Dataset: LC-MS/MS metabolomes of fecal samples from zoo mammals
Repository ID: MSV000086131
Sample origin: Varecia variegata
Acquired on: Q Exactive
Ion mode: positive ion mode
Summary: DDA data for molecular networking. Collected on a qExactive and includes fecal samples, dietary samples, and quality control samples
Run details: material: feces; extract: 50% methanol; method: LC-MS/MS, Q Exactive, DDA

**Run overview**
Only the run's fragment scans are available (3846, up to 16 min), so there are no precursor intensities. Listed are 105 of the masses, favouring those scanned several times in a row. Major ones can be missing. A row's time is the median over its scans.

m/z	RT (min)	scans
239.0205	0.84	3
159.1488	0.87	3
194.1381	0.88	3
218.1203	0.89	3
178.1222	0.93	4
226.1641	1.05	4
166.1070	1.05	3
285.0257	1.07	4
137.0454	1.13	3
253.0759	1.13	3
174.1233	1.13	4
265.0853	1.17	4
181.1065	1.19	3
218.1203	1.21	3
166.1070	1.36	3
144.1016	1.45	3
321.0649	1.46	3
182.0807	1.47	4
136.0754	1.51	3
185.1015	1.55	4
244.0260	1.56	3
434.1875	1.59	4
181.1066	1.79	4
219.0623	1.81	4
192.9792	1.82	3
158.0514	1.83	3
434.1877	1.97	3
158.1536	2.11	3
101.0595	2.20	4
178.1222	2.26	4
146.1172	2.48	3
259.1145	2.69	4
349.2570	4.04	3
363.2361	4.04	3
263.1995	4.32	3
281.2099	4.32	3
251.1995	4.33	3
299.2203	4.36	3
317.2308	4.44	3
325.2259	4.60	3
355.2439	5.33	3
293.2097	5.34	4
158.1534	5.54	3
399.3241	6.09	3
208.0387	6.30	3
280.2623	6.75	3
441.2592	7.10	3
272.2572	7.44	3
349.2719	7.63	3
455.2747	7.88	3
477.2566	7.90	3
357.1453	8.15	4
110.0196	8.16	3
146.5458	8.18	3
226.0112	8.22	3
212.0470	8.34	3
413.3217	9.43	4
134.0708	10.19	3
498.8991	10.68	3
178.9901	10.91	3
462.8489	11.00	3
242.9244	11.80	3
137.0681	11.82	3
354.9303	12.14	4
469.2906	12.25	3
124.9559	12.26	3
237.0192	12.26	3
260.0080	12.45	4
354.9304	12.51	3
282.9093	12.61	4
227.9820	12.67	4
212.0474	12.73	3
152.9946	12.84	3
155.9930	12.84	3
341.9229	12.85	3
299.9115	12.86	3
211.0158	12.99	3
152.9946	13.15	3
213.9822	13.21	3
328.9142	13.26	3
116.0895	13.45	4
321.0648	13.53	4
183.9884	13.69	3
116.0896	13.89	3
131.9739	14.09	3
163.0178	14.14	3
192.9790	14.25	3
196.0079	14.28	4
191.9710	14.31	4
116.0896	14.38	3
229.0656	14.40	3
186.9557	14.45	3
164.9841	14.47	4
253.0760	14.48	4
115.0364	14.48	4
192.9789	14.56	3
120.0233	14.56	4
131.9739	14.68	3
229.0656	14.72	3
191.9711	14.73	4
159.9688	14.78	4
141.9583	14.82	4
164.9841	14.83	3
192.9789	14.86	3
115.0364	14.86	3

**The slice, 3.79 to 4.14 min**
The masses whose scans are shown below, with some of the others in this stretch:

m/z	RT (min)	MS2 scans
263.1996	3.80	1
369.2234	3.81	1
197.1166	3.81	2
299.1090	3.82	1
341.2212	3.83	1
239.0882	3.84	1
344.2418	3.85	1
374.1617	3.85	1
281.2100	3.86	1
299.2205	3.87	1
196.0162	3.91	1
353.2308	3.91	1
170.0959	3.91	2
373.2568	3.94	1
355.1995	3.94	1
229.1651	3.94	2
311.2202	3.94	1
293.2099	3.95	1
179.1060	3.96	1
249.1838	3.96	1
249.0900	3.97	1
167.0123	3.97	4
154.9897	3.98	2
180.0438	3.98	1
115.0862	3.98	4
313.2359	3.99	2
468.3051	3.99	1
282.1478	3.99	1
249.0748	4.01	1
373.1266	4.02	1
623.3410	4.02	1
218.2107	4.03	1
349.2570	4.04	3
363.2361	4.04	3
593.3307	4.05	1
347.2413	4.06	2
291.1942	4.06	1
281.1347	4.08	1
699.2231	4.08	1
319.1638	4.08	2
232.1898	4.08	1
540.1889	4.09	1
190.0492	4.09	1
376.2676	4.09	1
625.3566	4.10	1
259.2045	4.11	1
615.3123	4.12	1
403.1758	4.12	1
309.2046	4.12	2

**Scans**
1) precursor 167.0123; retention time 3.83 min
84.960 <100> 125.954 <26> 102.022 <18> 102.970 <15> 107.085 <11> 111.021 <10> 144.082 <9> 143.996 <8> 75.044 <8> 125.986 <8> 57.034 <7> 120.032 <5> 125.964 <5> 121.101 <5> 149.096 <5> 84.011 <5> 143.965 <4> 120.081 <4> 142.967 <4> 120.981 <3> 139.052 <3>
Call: Reads as calcium adduct ion (CaC5H7N2O2+). Estimated probability 0.60.

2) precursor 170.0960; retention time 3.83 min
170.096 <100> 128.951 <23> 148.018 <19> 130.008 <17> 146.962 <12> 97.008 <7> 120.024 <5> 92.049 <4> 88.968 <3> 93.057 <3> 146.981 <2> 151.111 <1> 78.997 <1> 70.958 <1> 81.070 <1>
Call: Tentative composition C12H12N+.

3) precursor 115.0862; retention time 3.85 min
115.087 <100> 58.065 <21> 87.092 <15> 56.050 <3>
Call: Tentatively 1,3-Dimethyl-2-imidazolidinone, CN1CCN(C)C1=O (C5H10N2O, [M+H]+). Estimated probability 0.68.
Peak formulas, by exact mass: 115.087 C5H11N2O+ precursor; 87.092 C4H11N2+; 58.065 C3H8N+; 56.050 C3H6N+
Structure candidates for C5H10N2O [M+H]+, most likely first: 1,3-Dimethyl-2-imidazolidinone, CN1CCN(C)C1=O (68%); 1-methylpiperazin-2-one, CN1CCNCC1=O (7%); something else (25%)

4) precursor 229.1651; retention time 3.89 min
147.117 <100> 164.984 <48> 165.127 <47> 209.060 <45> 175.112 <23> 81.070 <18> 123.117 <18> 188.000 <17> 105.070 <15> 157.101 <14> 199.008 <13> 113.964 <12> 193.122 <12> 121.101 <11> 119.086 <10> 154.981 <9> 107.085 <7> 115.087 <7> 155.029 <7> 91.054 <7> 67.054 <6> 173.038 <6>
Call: Composition C10H21N4O2+; not identified further. A better scan would help confirm this. Some main peaks are unassigned, so the spectrum may be mixed.

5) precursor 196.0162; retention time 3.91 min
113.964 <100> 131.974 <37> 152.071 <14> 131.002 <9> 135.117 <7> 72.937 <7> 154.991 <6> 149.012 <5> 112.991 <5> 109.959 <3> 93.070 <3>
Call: Reads as iron adduct ion (FeC6H10N3O+). Estimated probability 0.86.

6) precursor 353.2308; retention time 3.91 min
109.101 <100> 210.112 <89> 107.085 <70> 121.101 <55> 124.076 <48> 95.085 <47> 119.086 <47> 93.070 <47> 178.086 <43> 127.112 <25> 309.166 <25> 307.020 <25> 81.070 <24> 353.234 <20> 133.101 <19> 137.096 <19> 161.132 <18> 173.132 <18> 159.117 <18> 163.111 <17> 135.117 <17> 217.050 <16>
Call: C20H33O5+; most likely C20H32O5 as [M+H]+. No structure assigned. Estimated probability 0.82.
Peak formulas, by exact mass: 353.234 C20H33O5+ precursor; 173.132 C13H17+; 163.111 C11H15O+; 161.132 C12H17+; 159.117 C12H15+; 137.096 C9H13O+; 135.117 C10H15+; 133.101 C10H13+; 127.112 C8H15O+; 121.101 C9H13+; 119.086 C9H11+; 109.101 C8H13+; 107.085 C8H11+; 95.085 C7H11+; 93.070 C7H9+; 81.070 C6H9+
Structure candidates for C20H32O5 [M+H]+, most likely first: Neorustmicin D, CCC1OC(=O)C(C)C(O)C(=O)CC(C)=CC(C)C(O)C(C)=CC1C (6%); Narbonolide, CCC1OC(=O)C(C)C(=O)C(C)C(O)C(C)CC(C)C(=O)C=CC1C (6%); something else (88%)

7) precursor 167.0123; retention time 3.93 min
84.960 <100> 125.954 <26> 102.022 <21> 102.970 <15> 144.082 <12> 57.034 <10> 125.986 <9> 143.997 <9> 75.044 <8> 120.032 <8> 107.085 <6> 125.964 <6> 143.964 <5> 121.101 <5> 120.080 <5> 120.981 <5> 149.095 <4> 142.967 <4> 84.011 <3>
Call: Reads as calcium adduct ion (CaC5H7N2O2+). Estimated probability 0.60.

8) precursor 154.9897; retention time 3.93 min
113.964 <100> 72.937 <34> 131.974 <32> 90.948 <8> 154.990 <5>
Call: Likely inorganic or metal-containing ion. Estimated probability 0.80.

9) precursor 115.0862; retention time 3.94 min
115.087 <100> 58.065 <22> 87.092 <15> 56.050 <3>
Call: Tentatively 1,3-Dimethyl-2-imidazolidinone, CN1CCN(C)C1=O (C5H10N2O, [M+H]+). Estimated probability 0.68.
Peak formulas, by exact mass: 115.087 C5H11N2O+ precursor; 87.092 C4H11N2+; 58.065 C3H8N+; 56.050 C3H6N+
Structure candidates for C5H10N2O [M+H]+, most likely first: 1,3-Dimethyl-2-imidazolidinone, CN1CCN(C)C1=O (68%); 1-methylpiperazin-2-one, CN1CCNCC1=O (7%); something else (25%)

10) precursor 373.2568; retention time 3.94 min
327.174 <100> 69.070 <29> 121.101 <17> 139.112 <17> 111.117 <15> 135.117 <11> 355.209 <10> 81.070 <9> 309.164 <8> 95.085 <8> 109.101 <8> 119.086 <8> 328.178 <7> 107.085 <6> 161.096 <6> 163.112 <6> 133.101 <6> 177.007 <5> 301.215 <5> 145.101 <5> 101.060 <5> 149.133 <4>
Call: Composition C20H37O6+; not identified further. A better scan would help confirm this.

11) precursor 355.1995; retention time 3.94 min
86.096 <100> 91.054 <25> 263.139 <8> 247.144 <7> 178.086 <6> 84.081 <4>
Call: Tentative formulas, best first: C21H27N2O3+ 0.57. Top candidate: [M+H]+ of C21H26N2O3. If C21H27N2O3+: peaks explained: 263.139 C14H19N2O3+, 247.144 C14H19N2O2+, 178.086 C10H12NO2+, 91.054 C7H7+, 86.096 C5H12N+.

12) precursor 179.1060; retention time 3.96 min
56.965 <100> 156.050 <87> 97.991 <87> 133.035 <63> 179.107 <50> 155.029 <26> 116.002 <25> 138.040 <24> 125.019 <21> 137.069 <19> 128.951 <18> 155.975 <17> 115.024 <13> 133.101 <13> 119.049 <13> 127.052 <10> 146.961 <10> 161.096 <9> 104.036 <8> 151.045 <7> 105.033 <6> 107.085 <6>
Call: C11H15O2+; most likely C11H14O2 as [M+H]+. No structure assigned. Some main peaks are unassigned, so the spectrum may be mixed.

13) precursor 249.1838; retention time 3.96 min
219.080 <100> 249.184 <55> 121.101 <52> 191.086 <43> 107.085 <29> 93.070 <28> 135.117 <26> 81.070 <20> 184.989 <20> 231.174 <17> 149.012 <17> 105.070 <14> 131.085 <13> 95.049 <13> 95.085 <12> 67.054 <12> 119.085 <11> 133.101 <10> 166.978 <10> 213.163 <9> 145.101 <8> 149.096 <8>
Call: Composition C16H25O2+; not identified further. Estimated probability 0.99.
Peak formulas, by exact mass: 249.184 C16H25O2+ precursor; 231.174 C16H23O+; 213.163 C16H21+; 149.096 C10H13O+; 145.101 C11H13+; 135.117 C10H15+; 133.101 C10H13+; 131.085 C10H11+; 121.101 C9H13+; 119.085 C9H11+; 107.085 C8H11+; 105.070 C8H9+; 95.085 C7H11+; 95.049 C6H7O+; 93.070 C7H9+; 81.070 C6H9+; 67.054 C5H7+

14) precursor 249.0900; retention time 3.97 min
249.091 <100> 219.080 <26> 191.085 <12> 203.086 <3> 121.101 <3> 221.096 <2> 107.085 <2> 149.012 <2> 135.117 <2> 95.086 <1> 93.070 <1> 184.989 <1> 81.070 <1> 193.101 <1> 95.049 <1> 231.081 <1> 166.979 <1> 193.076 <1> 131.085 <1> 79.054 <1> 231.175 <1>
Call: Composition C17H13O2+; not identified further. Estimated probability 1.00.
Peak formulas, by exact mass: 249.091 C17H13O2+ precursor; 221.096 C16H13O+; 219.080 C16H11O+; 203.086 C16H11+; 193.101 C15H13+; 191.085 C15H11+; 95.049 C6H7O+

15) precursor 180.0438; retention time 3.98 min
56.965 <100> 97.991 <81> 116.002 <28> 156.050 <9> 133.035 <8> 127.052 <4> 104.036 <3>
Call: Reads as calcium adduct ion (CaC6H10N3O+). Estimated probability 0.94.

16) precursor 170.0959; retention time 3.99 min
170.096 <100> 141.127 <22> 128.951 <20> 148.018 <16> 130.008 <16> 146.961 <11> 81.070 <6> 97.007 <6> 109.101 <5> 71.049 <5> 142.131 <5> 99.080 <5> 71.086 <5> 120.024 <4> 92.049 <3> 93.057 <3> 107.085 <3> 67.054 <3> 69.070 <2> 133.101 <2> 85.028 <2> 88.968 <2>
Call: Tentative composition C12H12N+.

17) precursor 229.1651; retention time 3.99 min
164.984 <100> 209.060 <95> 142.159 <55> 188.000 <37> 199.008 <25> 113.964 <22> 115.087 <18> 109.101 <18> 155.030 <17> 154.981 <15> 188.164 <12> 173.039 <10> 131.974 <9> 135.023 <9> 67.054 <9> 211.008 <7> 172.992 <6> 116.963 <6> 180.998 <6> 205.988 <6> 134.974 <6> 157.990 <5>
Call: Composition C10H21N4O2+; not identified further. A better scan would help confirm this. Some main peaks are unassigned, so the spectrum may be mixed.

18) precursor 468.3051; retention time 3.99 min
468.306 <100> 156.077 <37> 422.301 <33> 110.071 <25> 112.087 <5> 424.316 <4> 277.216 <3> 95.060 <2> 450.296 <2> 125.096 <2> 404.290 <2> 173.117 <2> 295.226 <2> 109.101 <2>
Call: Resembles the [M+H]+ spectrum of *NC(Cc1cnc[nH]1)C(=O)O with * = one 13:1 alkyl chain (m/z 336.2646); the precursor differs by +C5H8O4. (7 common, 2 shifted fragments) Formula C24H41N3O6, [M+H]+. Treat the relationship as a lead only.
Peak formulas, by exact mass: 468.306 C24H42N3O6+ precursor; 424.316 C23H42N3O4+; 422.301 C23H40N3O4+; 156.077 C6H10N3O2+; 112.087 C5H10N3+; 110.071 C5H8N3+; 95.060 C5H7N2+

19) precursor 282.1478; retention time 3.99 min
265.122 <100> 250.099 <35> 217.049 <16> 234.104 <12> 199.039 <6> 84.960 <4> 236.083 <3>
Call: Composition C18H20NO2+; not identified further. Estimated probability 1.00.
Peak formulas, by exact mass: 265.122 C18H17O2+; 250.099 C17H14O2+•; 234.104 C17H14O+•

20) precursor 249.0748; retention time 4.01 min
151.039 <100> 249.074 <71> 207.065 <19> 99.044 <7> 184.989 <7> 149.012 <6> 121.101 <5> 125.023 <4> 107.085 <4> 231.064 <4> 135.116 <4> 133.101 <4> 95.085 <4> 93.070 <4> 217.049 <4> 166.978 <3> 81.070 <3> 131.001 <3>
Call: C13H13O5+; most likely C13H12O5 as [M+H]+. No structure assigned. Estimated probability 0.90.
Peak formulas, by exact mass: 249.074 C13H13O5+ precursor; 207.065 C11H11O4+; 151.039 C8H7O3+; 125.023 C6H5O3+; 99.044 C5H7O2+
Structure candidates for C13H12O5 [M+H]+, most likely first: Aloenin aglycone, COc1cc(-c2c(C)cc(O)cc2O)oc(=O)c1 (28%); 6-(2,6-dimethoxyphenyl)-4-hydroxypyran-2-one, COc1cccc(OC)c1-c1cc(O)cc(=O)o1 (5%); something else (67%)

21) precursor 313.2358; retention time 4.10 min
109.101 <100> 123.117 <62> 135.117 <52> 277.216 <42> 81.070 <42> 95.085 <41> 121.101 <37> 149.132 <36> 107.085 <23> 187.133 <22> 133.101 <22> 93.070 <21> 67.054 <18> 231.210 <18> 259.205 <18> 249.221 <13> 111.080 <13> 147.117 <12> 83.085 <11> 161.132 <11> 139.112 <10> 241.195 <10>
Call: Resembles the [M+H-H2O]+ spectrum of FA 18:2;O3 (m/z 311.2217); the precursor differs by +H2. 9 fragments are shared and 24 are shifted. Ion formula C18H33O4+. Reads as two more hydrogens (a reduced form). Treat the relationship as a lead only.
Peak formulas, by exact mass: 277.216 C18H29O2+; 259.205 C18H27O+; 241.195 C18H25+; 231.210 C17H27+; 161.132 C12H17+; 149.132 C11H17+; 147.117 C11H15+; 139.112 C9H15O+; 135.117 C10H15+; 133.101 C10H13+; 123.117 C9H15+; 121.101 C9H13+; 111.080 C7H11O+; 109.101 C8H13+; 107.085 C8H11+; 95.085 C7H11+; 93.070 C7H9+; 83.085 C6H11+; 81.070 C6H9+; 67.054 C5H7+

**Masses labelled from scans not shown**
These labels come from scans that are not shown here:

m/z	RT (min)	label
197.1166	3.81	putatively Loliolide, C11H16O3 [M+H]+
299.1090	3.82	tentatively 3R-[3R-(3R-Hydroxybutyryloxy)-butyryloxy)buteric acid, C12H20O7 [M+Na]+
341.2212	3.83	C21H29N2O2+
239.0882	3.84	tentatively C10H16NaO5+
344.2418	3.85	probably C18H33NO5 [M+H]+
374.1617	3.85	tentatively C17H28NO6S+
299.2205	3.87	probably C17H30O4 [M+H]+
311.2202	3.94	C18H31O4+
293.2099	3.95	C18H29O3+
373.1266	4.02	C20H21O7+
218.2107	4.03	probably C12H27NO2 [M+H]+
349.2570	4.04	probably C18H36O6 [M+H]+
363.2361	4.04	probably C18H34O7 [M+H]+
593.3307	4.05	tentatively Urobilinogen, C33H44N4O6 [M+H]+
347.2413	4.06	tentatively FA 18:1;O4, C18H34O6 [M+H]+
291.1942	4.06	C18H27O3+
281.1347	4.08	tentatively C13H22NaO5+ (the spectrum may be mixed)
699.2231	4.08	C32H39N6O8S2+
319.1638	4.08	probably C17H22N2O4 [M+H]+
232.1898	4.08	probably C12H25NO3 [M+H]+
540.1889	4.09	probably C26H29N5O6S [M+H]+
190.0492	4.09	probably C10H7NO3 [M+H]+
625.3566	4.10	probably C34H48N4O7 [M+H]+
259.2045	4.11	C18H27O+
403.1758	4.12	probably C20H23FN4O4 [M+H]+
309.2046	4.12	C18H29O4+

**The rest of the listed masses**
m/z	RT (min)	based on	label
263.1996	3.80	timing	probably [M+H-2H2O]+ of the molecule that gives 299.2205 (C17H30O4)
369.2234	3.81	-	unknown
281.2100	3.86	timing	probably [M+H-H2O]+ of the molecule that gives 299.2205 (C17H30O4)
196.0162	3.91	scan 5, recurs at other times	probably an iron adduct ion (perhaps background, or a peak's tail)
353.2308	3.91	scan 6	probably C20H32O5 [M+H]+
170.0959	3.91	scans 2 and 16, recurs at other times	tentatively C12H12N+ (perhaps background, or a peak's tail)
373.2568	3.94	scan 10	probably C20H37O6+
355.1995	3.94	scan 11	unknown
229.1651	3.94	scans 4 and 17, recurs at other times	probably C10H21N4O2+ (the spectrum may be mixed) (perhaps background, or a peak's tail)
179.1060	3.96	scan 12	probably C11H14O2 [M+H]+ (the spectrum may be mixed)
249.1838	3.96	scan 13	C16H25O2+
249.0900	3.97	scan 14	C17H13O2+
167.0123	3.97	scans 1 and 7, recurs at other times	probably a calcium adduct ion (perhaps background, or a peak's tail)
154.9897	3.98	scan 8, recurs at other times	probably an inorganic or metal-containing ion (perhaps background, or a peak's tail)
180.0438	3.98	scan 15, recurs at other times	probably a calcium adduct ion (perhaps background, or a peak's tail)
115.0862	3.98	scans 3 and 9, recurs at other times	tentatively 1,3-Dimethyl-2-imidazolidinone, C5H10N2O [M+H]+ (perhaps background, or a peak's tail)
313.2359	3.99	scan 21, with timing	probably [M+H-2H2O]+ of the molecule that gives 349.2570 (C18H36O6)
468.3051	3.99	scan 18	probably C24H41N3O6 [M+H]+
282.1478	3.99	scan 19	C18H20NO2+
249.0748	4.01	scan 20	probably C13H12O5 [M+H]+
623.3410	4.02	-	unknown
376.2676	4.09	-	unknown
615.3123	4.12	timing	probably [M+Na]+ of the molecule that gives 593.3307 (tentatively Urobilinogen)

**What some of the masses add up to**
- At 3.87 min, 3 masses probably come from one molecule, C17H30O4: 299.2205 [M+H]+, 281.2100 [M+H-H2O]+ and 263.1996 [M+H-2H2O]+.
- At 4.04 min, 2 masses probably come from one molecule, C18H36O6: 349.2570 [M+H]+ and 313.2359 [M+H-2H2O]+.
- At 4.05 min, 2 masses probably come from one molecule, tentatively Urobilinogen (C33H44N4O6): 593.3307 [M+H]+ and 615.3123 [M+Na]+.